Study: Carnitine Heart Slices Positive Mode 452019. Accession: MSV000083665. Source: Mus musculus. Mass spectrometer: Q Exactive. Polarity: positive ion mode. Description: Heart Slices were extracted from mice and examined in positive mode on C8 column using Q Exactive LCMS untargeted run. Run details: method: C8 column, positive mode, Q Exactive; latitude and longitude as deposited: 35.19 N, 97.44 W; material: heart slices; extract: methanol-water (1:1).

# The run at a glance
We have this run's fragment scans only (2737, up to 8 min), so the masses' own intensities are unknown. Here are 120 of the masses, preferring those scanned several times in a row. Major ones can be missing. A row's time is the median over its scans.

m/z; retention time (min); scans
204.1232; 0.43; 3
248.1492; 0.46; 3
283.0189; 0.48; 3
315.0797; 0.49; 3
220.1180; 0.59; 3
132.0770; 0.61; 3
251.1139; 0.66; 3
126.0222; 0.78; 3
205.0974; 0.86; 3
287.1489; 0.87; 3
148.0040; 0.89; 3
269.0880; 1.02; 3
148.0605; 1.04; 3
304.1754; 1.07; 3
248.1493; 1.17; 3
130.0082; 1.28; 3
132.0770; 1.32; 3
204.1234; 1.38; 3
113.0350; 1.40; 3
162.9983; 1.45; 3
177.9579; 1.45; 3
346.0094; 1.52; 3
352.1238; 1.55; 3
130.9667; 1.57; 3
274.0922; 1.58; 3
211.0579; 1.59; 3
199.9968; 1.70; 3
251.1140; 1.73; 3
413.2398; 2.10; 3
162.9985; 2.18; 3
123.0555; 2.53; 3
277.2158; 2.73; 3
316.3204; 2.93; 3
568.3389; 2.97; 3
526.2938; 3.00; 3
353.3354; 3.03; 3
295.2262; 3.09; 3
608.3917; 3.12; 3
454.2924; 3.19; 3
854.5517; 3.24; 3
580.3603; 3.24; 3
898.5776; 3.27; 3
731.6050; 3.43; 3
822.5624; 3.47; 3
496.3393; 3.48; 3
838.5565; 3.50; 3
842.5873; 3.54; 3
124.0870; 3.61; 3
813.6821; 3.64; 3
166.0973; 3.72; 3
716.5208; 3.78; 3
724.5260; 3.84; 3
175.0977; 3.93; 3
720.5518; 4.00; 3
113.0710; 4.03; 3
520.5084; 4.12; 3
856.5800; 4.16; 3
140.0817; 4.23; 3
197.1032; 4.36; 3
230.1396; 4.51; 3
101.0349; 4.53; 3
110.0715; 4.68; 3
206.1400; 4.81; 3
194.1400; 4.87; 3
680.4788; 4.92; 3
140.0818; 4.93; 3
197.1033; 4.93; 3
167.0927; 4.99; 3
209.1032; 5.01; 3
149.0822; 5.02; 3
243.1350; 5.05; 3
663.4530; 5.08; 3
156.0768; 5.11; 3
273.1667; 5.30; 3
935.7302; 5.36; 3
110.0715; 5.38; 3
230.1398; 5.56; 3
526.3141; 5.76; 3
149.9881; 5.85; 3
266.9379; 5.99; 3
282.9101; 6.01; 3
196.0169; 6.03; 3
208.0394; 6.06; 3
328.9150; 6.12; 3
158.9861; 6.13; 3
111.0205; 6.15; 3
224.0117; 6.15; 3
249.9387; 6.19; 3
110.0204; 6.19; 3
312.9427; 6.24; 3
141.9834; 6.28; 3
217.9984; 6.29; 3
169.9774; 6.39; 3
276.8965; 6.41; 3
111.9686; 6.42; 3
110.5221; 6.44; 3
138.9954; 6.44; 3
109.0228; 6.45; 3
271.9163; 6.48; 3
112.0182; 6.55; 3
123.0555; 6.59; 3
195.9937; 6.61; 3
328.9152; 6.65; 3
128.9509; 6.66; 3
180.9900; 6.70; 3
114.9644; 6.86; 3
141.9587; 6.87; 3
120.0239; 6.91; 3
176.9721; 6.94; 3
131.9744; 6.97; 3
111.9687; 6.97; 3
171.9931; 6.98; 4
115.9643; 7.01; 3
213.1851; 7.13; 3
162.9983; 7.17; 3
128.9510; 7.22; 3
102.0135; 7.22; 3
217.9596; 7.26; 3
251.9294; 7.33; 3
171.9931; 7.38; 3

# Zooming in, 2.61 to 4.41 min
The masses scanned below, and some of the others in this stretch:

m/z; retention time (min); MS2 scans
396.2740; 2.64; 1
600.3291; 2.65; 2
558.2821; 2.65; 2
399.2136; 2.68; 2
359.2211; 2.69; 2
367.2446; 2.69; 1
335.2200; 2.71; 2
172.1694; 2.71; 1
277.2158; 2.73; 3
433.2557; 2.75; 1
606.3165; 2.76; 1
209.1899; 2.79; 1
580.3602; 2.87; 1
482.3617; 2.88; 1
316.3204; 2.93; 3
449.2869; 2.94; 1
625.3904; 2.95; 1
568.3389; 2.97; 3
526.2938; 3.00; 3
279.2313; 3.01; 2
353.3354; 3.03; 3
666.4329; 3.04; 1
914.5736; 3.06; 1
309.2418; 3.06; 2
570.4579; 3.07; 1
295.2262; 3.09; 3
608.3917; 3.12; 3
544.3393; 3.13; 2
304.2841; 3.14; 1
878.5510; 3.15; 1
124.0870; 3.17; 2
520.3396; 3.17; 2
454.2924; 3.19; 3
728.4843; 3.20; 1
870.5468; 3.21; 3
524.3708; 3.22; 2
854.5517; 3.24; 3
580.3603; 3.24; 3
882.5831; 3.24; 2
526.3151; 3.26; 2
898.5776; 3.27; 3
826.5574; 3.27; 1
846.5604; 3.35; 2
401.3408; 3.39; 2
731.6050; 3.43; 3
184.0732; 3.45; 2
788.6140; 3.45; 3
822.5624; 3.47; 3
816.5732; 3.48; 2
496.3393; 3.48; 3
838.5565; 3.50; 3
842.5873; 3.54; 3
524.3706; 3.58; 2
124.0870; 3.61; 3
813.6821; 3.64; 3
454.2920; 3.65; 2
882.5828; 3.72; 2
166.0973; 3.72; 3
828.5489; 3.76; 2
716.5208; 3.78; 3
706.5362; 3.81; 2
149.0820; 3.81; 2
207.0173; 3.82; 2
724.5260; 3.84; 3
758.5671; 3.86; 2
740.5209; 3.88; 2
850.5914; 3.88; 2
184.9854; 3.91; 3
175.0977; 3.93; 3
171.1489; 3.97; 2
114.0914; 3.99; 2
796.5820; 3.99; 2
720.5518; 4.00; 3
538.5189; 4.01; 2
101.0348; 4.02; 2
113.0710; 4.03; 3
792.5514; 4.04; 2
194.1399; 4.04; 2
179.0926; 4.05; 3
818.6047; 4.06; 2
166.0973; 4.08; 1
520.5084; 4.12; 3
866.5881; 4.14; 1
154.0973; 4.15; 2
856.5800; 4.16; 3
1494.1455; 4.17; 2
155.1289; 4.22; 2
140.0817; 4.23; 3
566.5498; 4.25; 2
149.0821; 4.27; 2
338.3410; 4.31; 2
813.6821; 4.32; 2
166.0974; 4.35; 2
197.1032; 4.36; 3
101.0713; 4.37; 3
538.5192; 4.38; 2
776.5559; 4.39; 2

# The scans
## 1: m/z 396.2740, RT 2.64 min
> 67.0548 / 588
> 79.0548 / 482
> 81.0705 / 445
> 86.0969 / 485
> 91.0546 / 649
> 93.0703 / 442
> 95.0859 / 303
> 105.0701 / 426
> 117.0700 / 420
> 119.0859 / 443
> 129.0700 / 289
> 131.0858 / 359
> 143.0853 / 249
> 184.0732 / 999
Low-mass fragments fit 143.0853 C11H11+, 131.0858 C10H11+, 129.0700 C10H9+, 119.0859 C9H11+, 117.0700 C9H9+, 105.0701 C8H9+, 95.0859 C7H11+, 93.0703 C7H9+, 91.0546 C7H7+, 86.0969 C5H12N+, 81.0705 C6H9+, 79.0548 C6H7+, 67.0548 C5H7+. Formula: undetermined. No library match.

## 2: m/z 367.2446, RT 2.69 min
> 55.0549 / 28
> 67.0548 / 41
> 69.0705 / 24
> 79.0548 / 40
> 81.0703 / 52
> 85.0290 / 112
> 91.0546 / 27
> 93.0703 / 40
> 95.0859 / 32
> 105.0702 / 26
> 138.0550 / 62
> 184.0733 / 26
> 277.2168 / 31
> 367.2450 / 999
Low-mass fragments fit 105.0702 C8H9+, 95.0859 C7H11+, 93.0703 C7H9+, 91.0546 C7H7+, 85.0290 C4H5O2+, 81.0703 C6H9+, 79.0548 C6H7+, 69.0705 C5H9+, 67.0548 C5H7+, 55.0549 C4H7+. Formula: undetermined. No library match.

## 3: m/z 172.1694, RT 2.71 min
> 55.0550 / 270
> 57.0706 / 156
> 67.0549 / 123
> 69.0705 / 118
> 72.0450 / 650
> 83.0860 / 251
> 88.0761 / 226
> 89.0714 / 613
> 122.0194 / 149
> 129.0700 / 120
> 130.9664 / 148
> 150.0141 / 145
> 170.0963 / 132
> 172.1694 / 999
Ion C10H22NO+, likely [M+H]+ of C10H21NO; structure open. Estimated probability 0.81.
Ranked candidates for C10H21NO [M+H]+: N-pentylpentanamide, CCCCCNC(=O)CCCC: 15% | Decanamide, CCCCCCCCCC(N)=O: 4% | none of these: 81%
Fragment ions: 172.1694 C10H22NO+ precursor | 88.0761 C4H10NO+ (C6H12 lost) | 83.0860 C6H11+ (C4H11NO lost) | 72.0450 C3H6NO+ | 69.0705 C5H9+ | 67.0549 C5H7+ | 57.0706 C4H9+ | 55.0550 C4H7+

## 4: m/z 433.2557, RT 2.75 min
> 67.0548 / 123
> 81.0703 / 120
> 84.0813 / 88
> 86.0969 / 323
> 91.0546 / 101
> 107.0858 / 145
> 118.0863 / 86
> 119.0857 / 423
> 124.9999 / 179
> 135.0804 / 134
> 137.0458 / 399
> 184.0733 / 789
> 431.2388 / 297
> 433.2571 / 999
Low-mass fragments fit 119.0857 C9H11+, 118.0863 C5H12NO2+, 107.0858 C8H11+, 91.0546 C7H7+, 86.0969 C5H12N+, 84.0813 C5H10N+, 81.0703 C6H9+, 67.0548 C5H7+. Formula: undetermined. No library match.

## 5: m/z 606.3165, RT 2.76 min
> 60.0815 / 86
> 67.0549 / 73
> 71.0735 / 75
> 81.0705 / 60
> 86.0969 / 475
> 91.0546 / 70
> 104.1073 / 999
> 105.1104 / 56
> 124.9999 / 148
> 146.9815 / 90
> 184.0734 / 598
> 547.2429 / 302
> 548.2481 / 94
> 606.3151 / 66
Tentatively the lipid PC 22:5 (C30H50NO8P, [M+Na]+). Estimated probability 0.55.
Fragment ions: 606.3151 C30H50NNaO8P+ precursor | 547.2429 C27H41NaO8P+ (C3H9N lost) | 146.9815 C2H5NaO4P+ | 104.1073 C5H14NO+ | 91.0546 C7H7+ | 86.0969 C5H12N+ | 81.0705 C6H9+ | 67.0549 C5H7+ | 60.0815 C3H10N+

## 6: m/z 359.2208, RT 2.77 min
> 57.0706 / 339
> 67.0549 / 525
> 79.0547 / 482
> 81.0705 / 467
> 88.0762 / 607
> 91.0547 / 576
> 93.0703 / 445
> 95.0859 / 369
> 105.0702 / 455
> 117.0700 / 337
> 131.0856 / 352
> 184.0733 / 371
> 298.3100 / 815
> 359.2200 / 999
Low-mass fragments fit 131.0856 C10H11+, 117.0700 C9H9+, 105.0702 C8H9+, 95.0859 C7H11+, 93.0703 C7H9+, 91.0547 C7H7+, 88.0762 C4H10NO+, 81.0705 C6H9+, 79.0547 C6H7+, 67.0549 C5H7+, 57.0706 C4H9+. Formula: undetermined. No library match.

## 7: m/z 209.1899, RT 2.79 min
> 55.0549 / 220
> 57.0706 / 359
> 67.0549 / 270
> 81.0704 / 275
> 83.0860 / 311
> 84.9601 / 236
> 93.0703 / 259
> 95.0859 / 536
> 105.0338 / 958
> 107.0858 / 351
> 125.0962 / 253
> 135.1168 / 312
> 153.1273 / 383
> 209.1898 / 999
Ion formula C14H25O+; adduct and structure open. Estimated probability 1.00.
Fragment ions: 209.1898 C14H25O+ precursor | 153.1273 C10H17O+ (C4H8 lost) | 135.1168 C10H15+ (C4H10O lost) | 125.0962 C8H13O+ (C6H12 lost) | 107.0858 C8H11+ | 95.0859 C7H11+ | 93.0703 C7H9+ | 83.0860 C6H11+ | 81.0704 C6H9+ | 67.0549 C5H7+ | 57.0706 C4H9+ | 55.0549 C4H7+

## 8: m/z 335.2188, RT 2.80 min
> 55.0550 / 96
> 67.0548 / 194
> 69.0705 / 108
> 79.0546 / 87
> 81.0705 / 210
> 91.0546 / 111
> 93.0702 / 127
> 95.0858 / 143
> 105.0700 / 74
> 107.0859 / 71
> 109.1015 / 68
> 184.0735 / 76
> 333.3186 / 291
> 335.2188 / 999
Low-mass fragments fit 109.1015 C8H13+, 107.0859 C8H11+, 105.0700 C8H9+, 95.0858 C7H11+, 93.0702 C7H9+, 91.0546 C7H7+, 81.0705 C6H9+, 79.0546 C6H7+, 69.0705 C5H9+, 67.0548 C5H7+, 55.0550 C4H7+. Formula: undetermined. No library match.

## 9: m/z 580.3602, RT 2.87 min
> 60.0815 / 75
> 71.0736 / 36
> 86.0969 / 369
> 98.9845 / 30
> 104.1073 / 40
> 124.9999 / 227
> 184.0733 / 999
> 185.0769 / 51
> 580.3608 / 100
Ion C28H55NO9P+, likely [M+H]+ of C28H54NO9P; structure open. Estimated probability 0.79. Likely class: Glycerophospholipids.
Fragment ions: 580.3608 C28H55NO9P+ precursor | 184.0733 C5H15NO4P+ | 124.9999 C2H6O4P+ | 104.1073 C5H14NO+ | 86.0969 C5H12N+ | 60.0815 C3H10N+

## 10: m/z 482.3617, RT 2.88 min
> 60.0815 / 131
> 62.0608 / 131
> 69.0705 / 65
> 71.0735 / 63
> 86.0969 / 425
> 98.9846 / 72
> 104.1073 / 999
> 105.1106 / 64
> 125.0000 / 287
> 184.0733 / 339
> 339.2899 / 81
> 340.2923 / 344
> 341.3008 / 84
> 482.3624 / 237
Tentatively the lipid LPC O-16:0 (C24H52NO6P, [M+H]+). Estimated probability 0.57.
Fragment ions: 482.3624 C24H53NO6P+ precursor | 339.2899 C21H39O3+ | 184.0733 C5H15NO4P+ | 125.0000 C2H6O4P+ | 104.1073 C5H14NO+ | 98.9846 H4O4P+ | 86.0969 C5H12N+ | 69.0705 C5H9+ | 62.0608 C2H8NO+ | 60.0815 C3H10N+

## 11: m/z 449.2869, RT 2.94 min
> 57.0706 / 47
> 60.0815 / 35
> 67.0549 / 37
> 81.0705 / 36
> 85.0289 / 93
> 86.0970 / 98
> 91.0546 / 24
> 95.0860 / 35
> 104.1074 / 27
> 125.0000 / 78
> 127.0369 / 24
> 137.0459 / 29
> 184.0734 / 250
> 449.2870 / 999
Low-mass fragments fit 104.1074 C5H14NO+, 95.0860 C7H11+, 91.0546 C7H7+, 86.0970 C5H12N+, 85.0289 C4H5O2+, 81.0705 C6H9+, 67.0549 C5H7+, 60.0815 C3H10N+, 57.0706 C4H9+. Formula: undetermined. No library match.

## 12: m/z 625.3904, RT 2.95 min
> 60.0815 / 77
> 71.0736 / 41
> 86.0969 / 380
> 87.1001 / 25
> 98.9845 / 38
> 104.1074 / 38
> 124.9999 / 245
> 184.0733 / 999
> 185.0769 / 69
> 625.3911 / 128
Tentatively the lipid PC 22:1;O2 (C30H58NO10P, [M+H]+). The selected precursor is its M+1 isotope peak. Estimated probability 0.79.

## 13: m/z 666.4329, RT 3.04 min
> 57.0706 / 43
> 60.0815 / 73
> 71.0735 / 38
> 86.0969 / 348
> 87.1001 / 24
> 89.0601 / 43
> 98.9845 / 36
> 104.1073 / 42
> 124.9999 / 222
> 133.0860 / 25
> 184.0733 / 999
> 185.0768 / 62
Tentatively the lipid PC 25:1;O2 (C33H64NO10P, [M+H]+). Estimated probability 0.69.
Fragment ions: 184.0733 C5H15NO4P+ | 124.9999 C2H6O4P+ | 104.1073 C5H14NO+ | 89.0601 C4H9O2+ | 86.0969 C5H12N+ | 60.0815 C3H10N+ | 57.0706 C4H9+

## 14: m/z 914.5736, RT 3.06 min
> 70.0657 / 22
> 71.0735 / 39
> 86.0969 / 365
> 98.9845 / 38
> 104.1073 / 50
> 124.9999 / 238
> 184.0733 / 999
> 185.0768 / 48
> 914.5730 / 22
Low-mass fragments fit 104.1073 C5H14NO+, 86.0969 C5H12N+. Formula: undetermined. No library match.

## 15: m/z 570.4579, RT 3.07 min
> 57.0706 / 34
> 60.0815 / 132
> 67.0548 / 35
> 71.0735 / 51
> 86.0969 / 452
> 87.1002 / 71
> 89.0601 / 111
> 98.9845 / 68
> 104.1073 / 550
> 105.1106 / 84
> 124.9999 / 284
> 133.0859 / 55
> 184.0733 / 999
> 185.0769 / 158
Low-mass fragments fit 104.1073 C5H14NO+, 89.0601 C4H9O2+, 86.0969 C5H12N+, 60.0815 C3H10N+. Formula: undetermined. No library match.

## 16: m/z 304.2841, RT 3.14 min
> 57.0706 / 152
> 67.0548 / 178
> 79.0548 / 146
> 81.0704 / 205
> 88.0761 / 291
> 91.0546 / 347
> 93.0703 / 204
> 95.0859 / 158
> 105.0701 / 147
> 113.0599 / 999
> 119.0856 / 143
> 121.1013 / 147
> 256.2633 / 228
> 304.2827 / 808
Candidate ion formulas, none certain: C17H38NO3+ 0.85. If C17H38NO3+: fragments: 256.2633 C16H34NO+, 121.1013 C9H13+, 119.0856 C9H11+, 113.0599 C6H9O2+, 105.0701 C8H9+, 95.0859 C7H11+, 93.0703 C7H9+, 91.0546 C7H7+, 88.0761 C4H10NO+, 81.0704 C6H9+, 79.0548 C6H7+, 67.0548 C5H7+, 57.0706 C4H9+. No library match.

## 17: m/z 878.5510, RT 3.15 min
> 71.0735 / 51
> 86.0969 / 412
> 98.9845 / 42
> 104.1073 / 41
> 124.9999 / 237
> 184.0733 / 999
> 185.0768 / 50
Best ion formula, uncertain: C46H82NNaO11P+. This ion alone may not settle the call. Estimated probability 0.58.
Fragment ions: 104.1073 C5H14NO+ | 86.0969 C5H12N+

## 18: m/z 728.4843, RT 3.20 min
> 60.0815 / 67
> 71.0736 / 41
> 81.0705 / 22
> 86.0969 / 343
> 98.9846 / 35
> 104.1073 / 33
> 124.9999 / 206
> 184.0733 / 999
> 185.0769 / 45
Low-mass fragments fit 86.0969 C5H12N+, 60.0815 C3H10N+. Formula: undetermined. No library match.

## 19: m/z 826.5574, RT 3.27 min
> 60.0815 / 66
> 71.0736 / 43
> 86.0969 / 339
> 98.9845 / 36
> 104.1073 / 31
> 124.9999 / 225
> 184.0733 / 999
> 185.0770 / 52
Low-mass fragments fit 86.0969 C5H12N+, 60.0815 C3H10N+. Formula: undetermined. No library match.

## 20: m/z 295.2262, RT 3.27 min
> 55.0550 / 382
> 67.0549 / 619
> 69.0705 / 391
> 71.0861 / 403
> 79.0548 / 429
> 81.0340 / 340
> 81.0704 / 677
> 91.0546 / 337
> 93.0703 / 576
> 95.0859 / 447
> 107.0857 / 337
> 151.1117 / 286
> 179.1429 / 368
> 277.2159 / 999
Tentatively the lipid FA 18:3;O (C18H30O3, [M+H]+). Estimated probability 0.55.
Fragment ions: 277.2159 C18H29O2+ (H2O lost) | 179.1429 C12H19O+ | 151.1117 C10H15O+ | 107.0857 C8H11+ | 95.0859 C7H11+ | 93.0703 C7H9+ | 91.0546 C7H7+ | 81.0704 C6H9+ | 81.0340 C5H5O+ | 79.0548 C6H7+ | 71.0861 C5H11+ | 69.0705 C5H9+ | 67.0549 C5H7+ | 55.0550 C4H7+

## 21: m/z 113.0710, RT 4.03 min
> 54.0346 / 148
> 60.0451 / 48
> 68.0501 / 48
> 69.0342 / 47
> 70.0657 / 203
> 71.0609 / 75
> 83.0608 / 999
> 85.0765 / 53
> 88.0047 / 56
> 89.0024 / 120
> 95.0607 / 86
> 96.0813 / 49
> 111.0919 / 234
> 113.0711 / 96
Ion C5H9N2O+, likely [M+H]+ of C5H8N2O; structure open. Estimated probability 0.74.
Ranked candidates for C5H8N2O [M+H]+: 2H-pyrimidin-1-ylmethanol, OCN1C=CC=NC1: 5% | 3-(2-oxoethylamino)propanenitrile, N#CCCNCC=O: 5% | none of these: 90%
Fragment ions: 113.0711 C5H9N2O+ precursor | 95.0607 C5H7N2+ (H2O lost) | 85.0765 C4H9N2+ (CO lost) | 83.0608 C4H7N2+ (CH2O lost) | 71.0609 C3H7N2+ (C2H2O lost) | 70.0657 C4H8N+ (HNCO lost) | 69.0342 C4H5O+ (CH4N2 lost) | 68.0501 C4H6N+ (CH3NO lost) | 60.0451 C2H6NO+ (C3H3N lost) | 54.0346 C3H4N+ (C2H5NO lost)

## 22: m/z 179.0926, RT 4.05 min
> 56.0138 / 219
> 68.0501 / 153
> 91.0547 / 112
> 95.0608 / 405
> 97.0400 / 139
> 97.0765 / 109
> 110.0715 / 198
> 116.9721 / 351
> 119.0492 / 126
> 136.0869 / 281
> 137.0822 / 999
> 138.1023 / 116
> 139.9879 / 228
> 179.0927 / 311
Ion C8H11N4O+, likely [M+H]+ of C8H10N4O; structure open. Estimated probability 0.82.
Fragment ions: 179.0927 C8H11N4O+ precursor | 137.0822 C6H9N4+ (C2H2O lost) | 136.0869 C7H10N3+ (HNCO lost) | 110.0715 C5H8N3+ (C3H3NO lost) | 97.0765 C5H9N2+ (C3H2N2O lost) | 97.0400 C4H5N2O+ (C4H6N2 lost) | 95.0608 C5H7N2+ (C3H4N2O lost) | 68.0501 C4H6N+ | 56.0138 C2H2NO+

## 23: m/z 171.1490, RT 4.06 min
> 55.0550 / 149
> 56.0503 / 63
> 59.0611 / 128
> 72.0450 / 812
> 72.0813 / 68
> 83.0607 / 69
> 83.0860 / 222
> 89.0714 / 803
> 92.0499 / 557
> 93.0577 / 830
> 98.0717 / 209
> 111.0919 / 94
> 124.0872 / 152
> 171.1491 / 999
Ion C9H19N2O+, likely [M+H]+ of C9H18N2O; structure open. Estimated probability 0.88.
Ranked candidates for C9H18N2O [M+H]+: 3-Cyclohexyl-1,1-dimethylurea, CN(C)C(=O)NC1CCCCC1: 35% | none of these: 65%
Fragment ions: 171.1491 C9H19N2O+ precursor | 111.0919 C6H11N2+ (C3H8O lost) | 93.0577 C6H7N+• | 92.0499 C6H6N+ | 89.0714 C3H9N2O+ (C6H10 lost) | 83.0860 C6H11+ (C3H8N2O lost) | 83.0607 C4H7N2+ (C5H12O lost) | 72.0813 C4H10N+ (C5H9NO lost) | 72.0450 C3H6NO+ (C6H13N lost) | 59.0611 C2H7N2+ | 56.0503 C3H6N+ | 55.0550 C4H7+

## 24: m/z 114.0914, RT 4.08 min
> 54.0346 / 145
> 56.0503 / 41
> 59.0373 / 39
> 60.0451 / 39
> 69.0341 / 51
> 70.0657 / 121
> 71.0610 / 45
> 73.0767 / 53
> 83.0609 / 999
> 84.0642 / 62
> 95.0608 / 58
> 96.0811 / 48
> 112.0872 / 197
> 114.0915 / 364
Ion C6H12NO+, likely [M+H]+ of C6H11NO; structure open. Some main peaks are unassigned, so the spectrum may be mixed.

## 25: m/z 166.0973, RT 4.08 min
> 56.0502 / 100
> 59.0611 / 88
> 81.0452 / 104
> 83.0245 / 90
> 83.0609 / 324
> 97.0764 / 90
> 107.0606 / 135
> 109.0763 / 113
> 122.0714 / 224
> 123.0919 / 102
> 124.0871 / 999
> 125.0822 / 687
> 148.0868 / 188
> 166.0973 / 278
Ion C8H12N3O+, likely [M+H]+ of C8H11N3O; structure open. Estimated probability 0.85.
Ranked candidates for C8H11N3O [M+H]+: N-(2,5-dimethylpyrimidin-4-yl)acetamide, CC(=O)Nc1nc(C)ncc1C (in silico): 9% | CC(=O)Nc1cnc(C)nc1C (in silico): 4% | CC(=O)Nc1nc(C)cnc1C (in silico): 4% | none of these: 83%
Fragment ions: 166.0973 C8H12N3O+ precursor | 148.0868 C8H10N3+ (H2O lost) | 124.0871 C6H10N3+ (C2H2O lost) | 123.0919 C7H11N2+ (HNCO lost) | 122.0714 C6H8N3+ (C2H4O lost) | 109.0763 C6H9N2+ (C2H3NO lost) | 107.0606 C6H7N2+ (C2H5NO lost) | 97.0764 C5H9N2+ (C3H3NO lost) | 83.0609 C4H7N2+ (C4H5NO lost) | 83.0245 C3H3N2O+ (C5H9N lost) | 81.0452 C4H5N2+ (C4H7NO lost) | 59.0611 C2H7N2+ | 56.0502 C3H6N+

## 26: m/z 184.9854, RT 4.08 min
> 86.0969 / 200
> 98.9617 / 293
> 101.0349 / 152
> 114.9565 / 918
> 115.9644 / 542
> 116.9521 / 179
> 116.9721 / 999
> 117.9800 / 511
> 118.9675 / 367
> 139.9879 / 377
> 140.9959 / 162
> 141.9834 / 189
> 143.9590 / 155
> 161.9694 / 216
Reads as inorganic or metal-containing ion. Estimated probability 0.80.

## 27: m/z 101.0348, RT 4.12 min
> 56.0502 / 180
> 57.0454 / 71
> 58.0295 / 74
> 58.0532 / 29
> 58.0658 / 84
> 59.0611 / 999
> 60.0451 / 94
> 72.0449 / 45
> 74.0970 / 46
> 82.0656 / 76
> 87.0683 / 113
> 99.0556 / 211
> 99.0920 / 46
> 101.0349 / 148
Ion C3H5N2O2+, likely [M+H]+ of C3H4N2O2; structure open. Some main peaks are unassigned, so the spectrum may be mixed.

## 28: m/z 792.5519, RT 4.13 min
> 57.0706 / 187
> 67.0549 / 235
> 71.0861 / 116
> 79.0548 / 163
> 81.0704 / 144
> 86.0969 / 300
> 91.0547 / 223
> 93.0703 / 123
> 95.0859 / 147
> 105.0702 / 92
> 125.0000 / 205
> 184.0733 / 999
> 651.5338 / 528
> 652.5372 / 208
Best ion formula, uncertain: C45H79NO8P+. Estimated probability 0.85. Likely class: Glycerophospholipids.
Fragment ions: 184.0733 C5H15NO4P+ | 125.0000 C2H6O4P+ | 105.0702 C8H9+ | 95.0859 C7H11+ | 93.0703 C7H9+ | 91.0547 C7H7+ | 86.0969 C5H12N+ | 81.0704 C6H9+ | 79.0548 C6H7+ | 71.0861 C5H11+ | 67.0549 C5H7+ | 57.0706 C4H9+

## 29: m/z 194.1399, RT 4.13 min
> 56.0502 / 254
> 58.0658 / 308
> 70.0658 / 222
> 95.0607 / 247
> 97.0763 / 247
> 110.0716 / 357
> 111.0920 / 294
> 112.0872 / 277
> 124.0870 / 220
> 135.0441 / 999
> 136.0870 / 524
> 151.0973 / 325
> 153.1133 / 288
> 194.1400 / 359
Best ion formula, uncertain: C9H16N5+. Estimated probability 0.69.
Fragment ions: 194.1400 C9H16N5+ precursor | 153.1133 C7H13N4+ (C2H3N lost) | 151.0973 C7H11N4+ (C2H5N lost) | 136.0870 C7H10N3+ (C2H6N2 lost) | 124.0870 C6H10N3+ (C3H6N2 lost) | 112.0872 C5H10N3+ (C4H6N2 lost) | 111.0920 C6H11N2+ (C3H5N3 lost) | 110.0716 C5H8N3+ (C4H8N2 lost) | 97.0763 C5H9N2+ (C4H7N3 lost) | 95.0607 C5H7N2+ (C4H9N3 lost) | 70.0658 C4H8N+ | 58.0658 C3H8N+ | 56.0502 C3H6N+

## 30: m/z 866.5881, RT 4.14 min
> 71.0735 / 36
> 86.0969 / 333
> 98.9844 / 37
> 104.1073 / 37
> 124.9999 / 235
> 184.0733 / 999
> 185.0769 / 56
Tentatively the lipid PC 40:6;O2 (C48H84NO10P, [M+H]+). Estimated probability 0.70.
Fragment ions: 184.0733 C5H15NO4P+ | 124.9999 C2H6O4P+ | 86.0969 C5H12N+

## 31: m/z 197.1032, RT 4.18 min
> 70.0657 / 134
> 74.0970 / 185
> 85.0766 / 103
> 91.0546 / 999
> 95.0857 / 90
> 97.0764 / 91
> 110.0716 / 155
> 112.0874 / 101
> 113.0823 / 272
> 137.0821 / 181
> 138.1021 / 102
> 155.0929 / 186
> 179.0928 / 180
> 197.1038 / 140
Ion C8H13N4O2+, likely [M+H]+ of C8H12N4O2; structure open. A better scan would help confirm this. Estimated probability 0.84.
Fragment ions: 197.1038 C8H13N4O2+ precursor | 179.0928 C8H11N4O+ (H2O lost) | 155.0929 C6H11N4O+ (C2H2O lost) | 138.1021 C7H12N3+ (CHNO2 lost) | 137.0821 C6H9N4+ (C2H4O2 lost) | 113.0823 C4H9N4+ (C4H4O2 lost) | 112.0874 C5H10N3+ (C3H3NO2 lost) | 110.0716 C5H8N3+ (C3H5NO2 lost) | 97.0764 C5H9N2+ | 85.0766 C4H9N2+ | 70.0657 C4H8N+

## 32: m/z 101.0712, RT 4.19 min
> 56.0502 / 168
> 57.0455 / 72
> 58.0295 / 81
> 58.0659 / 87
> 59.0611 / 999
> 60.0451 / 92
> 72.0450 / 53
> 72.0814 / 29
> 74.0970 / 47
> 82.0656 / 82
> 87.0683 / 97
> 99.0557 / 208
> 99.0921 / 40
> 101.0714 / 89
Ion C4H9N2O+, likely [M+H]+ of C4H8N2O; structure open. Estimated probability 0.82.
Fragment ions: 101.0714 C4H9N2O+ precursor | 72.0450 C3H6NO+ (CH3N lost) | 60.0451 C2H6NO+ (C2H3N lost) | 59.0611 C2H7N2+ (C2H2O lost) | 58.0659 C3H8N+ (HNCO lost) | 58.0295 C2H4NO+ (C2H5N lost) | 57.0455 C2H5N2+ (C2H4O lost) | 56.0502 C3H6N+ (CH3NO lost)

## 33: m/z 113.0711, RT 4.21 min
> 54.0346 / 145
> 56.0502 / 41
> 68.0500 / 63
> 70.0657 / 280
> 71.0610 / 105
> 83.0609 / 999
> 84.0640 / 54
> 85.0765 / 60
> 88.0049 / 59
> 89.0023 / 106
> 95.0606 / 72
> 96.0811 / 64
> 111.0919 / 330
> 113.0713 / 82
Ion C5H9N2O+, likely [M+H]+ of C5H8N2O; structure open. Estimated probability 0.74.
Ranked candidates for C5H8N2O [M+H]+: 2H-pyrimidin-1-ylmethanol, OCN1C=CC=NC1: 5% | 3-(2-oxoethylamino)propanenitrile, N#CCCNCC=O: 5% | none of these: 90%
Fragment ions: 113.0713 C5H9N2O+ precursor | 95.0606 C5H7N2+ (H2O lost) | 85.0765 C4H9N2+ (CO lost) | 83.0609 C4H7N2+ (CH2O lost) | 71.0610 C3H7N2+ (C2H2O lost) | 70.0657 C4H8N+ (HNCO lost) | 68.0500 C4H6N+ (CH3NO lost) | 56.0502 C3H6N+ (C2H3NO lost) | 54.0346 C3H4N+ (C2H5NO lost)

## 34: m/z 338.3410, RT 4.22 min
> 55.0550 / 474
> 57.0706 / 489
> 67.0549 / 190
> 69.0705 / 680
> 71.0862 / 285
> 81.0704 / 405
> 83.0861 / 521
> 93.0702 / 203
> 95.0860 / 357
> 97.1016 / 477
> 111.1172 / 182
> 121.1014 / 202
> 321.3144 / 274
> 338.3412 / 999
Ion C22H44NO+, likely [M+H]+ of C22H43NO; structure open. Estimated probability 0.92. Likely class: Fatty Acyls.
Fragment ions: 338.3412 C22H44NO+ precursor | 121.1014 C9H13+ | 111.1172 C8H15+ | 97.1016 C7H13+ | 95.0860 C7H11+ | 93.0702 C7H9+ | 83.0861 C6H11+ | 81.0704 C6H9+ | 71.0862 C5H11+ | 69.0705 C5H9+ | 67.0549 C5H7+ | 57.0706 C4H9+ | 55.0550 C4H7+

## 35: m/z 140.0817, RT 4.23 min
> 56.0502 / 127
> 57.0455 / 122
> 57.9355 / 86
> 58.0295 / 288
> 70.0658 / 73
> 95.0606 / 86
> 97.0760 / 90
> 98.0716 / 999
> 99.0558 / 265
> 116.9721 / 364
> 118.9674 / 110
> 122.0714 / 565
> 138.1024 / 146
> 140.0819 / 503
Ion C6H10N3O+, likely [M+H]+ of C6H9N3O; structure open. Estimated probability 0.86.
Fragment ions: 140.0819 C6H10N3O+ precursor | 122.0714 C6H8N3+ (H2O lost) | 99.0558 C4H7N2O+ (C2H3N lost) | 98.0716 C4H8N3+ (C2H2O lost) | 97.0760 C5H9N2+ (HNCO lost) | 95.0606 C5H7N2+ (CH3NO lost) | 70.0658 C4H8N+ (C2H2N2O lost) | 58.0295 C2H4NO+ (C4H6N2 lost) | 57.0455 C2H5N2+ (C4H5NO lost) | 56.0502 C3H6N+ (C3H4N2O lost)

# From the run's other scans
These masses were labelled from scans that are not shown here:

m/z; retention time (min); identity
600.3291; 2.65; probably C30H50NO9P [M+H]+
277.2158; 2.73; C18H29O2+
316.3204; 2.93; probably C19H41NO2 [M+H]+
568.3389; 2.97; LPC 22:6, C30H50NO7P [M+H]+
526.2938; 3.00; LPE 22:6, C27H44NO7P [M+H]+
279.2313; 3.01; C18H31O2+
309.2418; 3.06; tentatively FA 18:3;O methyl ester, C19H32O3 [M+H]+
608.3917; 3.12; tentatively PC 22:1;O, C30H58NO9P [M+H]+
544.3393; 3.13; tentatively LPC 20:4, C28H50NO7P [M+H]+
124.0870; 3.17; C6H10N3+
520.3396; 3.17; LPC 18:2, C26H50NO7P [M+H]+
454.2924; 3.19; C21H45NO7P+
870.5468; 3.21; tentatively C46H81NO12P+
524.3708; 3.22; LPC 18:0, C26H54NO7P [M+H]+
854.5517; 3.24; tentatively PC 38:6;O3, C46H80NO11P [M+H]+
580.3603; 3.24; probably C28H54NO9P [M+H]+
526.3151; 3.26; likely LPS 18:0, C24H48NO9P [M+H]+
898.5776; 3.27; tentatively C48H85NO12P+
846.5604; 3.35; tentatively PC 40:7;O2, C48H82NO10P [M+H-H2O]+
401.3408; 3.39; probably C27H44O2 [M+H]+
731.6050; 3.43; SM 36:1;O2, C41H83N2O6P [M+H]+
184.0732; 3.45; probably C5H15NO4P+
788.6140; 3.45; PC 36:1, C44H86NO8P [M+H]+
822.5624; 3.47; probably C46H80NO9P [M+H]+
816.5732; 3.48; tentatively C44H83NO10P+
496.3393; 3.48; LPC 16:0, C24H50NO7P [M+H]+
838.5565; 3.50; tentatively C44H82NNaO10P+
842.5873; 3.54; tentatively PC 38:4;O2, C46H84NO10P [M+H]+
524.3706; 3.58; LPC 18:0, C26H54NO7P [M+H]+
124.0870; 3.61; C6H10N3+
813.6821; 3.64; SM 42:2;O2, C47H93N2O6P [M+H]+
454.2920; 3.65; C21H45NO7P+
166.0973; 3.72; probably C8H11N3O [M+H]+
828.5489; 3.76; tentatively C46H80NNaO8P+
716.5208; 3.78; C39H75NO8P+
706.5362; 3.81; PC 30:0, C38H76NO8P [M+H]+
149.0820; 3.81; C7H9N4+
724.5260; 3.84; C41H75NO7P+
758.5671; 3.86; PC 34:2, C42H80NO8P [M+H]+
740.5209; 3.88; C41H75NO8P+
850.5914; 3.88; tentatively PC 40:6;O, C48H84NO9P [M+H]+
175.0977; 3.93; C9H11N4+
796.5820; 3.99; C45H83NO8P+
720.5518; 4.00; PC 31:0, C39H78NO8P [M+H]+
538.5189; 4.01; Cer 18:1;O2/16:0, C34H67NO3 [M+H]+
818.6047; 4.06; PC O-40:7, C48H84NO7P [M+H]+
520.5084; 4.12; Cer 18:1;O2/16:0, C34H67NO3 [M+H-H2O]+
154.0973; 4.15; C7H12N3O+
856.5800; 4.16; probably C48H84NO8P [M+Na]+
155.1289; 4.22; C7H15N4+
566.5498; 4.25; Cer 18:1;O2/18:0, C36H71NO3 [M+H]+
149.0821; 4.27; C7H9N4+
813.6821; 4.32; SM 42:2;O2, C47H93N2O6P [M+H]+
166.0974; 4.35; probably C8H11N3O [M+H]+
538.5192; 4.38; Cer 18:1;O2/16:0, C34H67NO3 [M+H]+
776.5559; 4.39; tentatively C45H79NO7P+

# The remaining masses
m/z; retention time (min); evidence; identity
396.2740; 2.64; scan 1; no label
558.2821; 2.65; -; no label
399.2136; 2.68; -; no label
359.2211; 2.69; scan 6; no label
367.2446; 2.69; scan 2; no label
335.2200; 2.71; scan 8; no label
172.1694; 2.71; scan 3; probably C10H21NO [M+H]+
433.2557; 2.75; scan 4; no label
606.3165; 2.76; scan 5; tentatively PC 22:5, C30H50NO8P [M+Na]+
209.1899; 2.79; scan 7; C14H25O+
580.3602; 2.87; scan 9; probably C28H54NO9P [M+H]+
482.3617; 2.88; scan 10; tentatively LPC O-16:0, C24H52NO6P [M+H]+
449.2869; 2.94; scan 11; no label
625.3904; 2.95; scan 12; perhaps an isotope peak of C30H59NO10P+
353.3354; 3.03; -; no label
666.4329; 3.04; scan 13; tentatively PC 25:1;O2, C33H64NO10P [M+H]+
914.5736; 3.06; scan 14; no label
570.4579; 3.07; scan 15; no label
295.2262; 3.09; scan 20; tentatively FA 18:3;O, C18H30O3 [M+H]+
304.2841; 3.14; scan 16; no label
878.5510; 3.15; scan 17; tentatively C46H82NNaO11P+
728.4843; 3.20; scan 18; no label
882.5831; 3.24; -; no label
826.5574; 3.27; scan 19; no label
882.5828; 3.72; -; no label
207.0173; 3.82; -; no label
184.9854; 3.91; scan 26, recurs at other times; probably an inorganic or metal-containing ion (perhaps background, or a peak's tail)
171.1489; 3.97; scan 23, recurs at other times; probably C9H18N2O [M+H]+ (perhaps background, or a peak's tail)
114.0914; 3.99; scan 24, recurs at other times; probably C6H11NO [M+H]+ (the spectrum may be mixed) (perhaps background, or a peak's tail)
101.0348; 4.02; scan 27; probably C3H4N2O2 [M+H]+ (the spectrum may be mixed)
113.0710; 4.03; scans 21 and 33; probably C5H8N2O [M+H]+
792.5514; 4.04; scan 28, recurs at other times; tentatively C45H79NO8P+ (perhaps background, or a peak's tail)
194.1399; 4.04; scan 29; tentatively C9H16N5+
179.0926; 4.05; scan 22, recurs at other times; probably C8H10N4O [M+H]+ (perhaps background, or a peak's tail)
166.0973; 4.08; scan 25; probably C8H11N3O [M+H]+
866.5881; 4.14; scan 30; tentatively PC 40:6;O2, C48H84NO10P [M+H]+
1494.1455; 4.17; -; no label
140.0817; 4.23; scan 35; probably C6H9N3O [M+H]+
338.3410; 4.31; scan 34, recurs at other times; probably C22H43NO [M+H]+ (perhaps background, or a peak's tail)
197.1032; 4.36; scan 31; probably C8H12N4O2 [M+H]+
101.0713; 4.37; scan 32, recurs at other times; probably C4H8N2O [M+H]+ (perhaps background, or a peak's tail)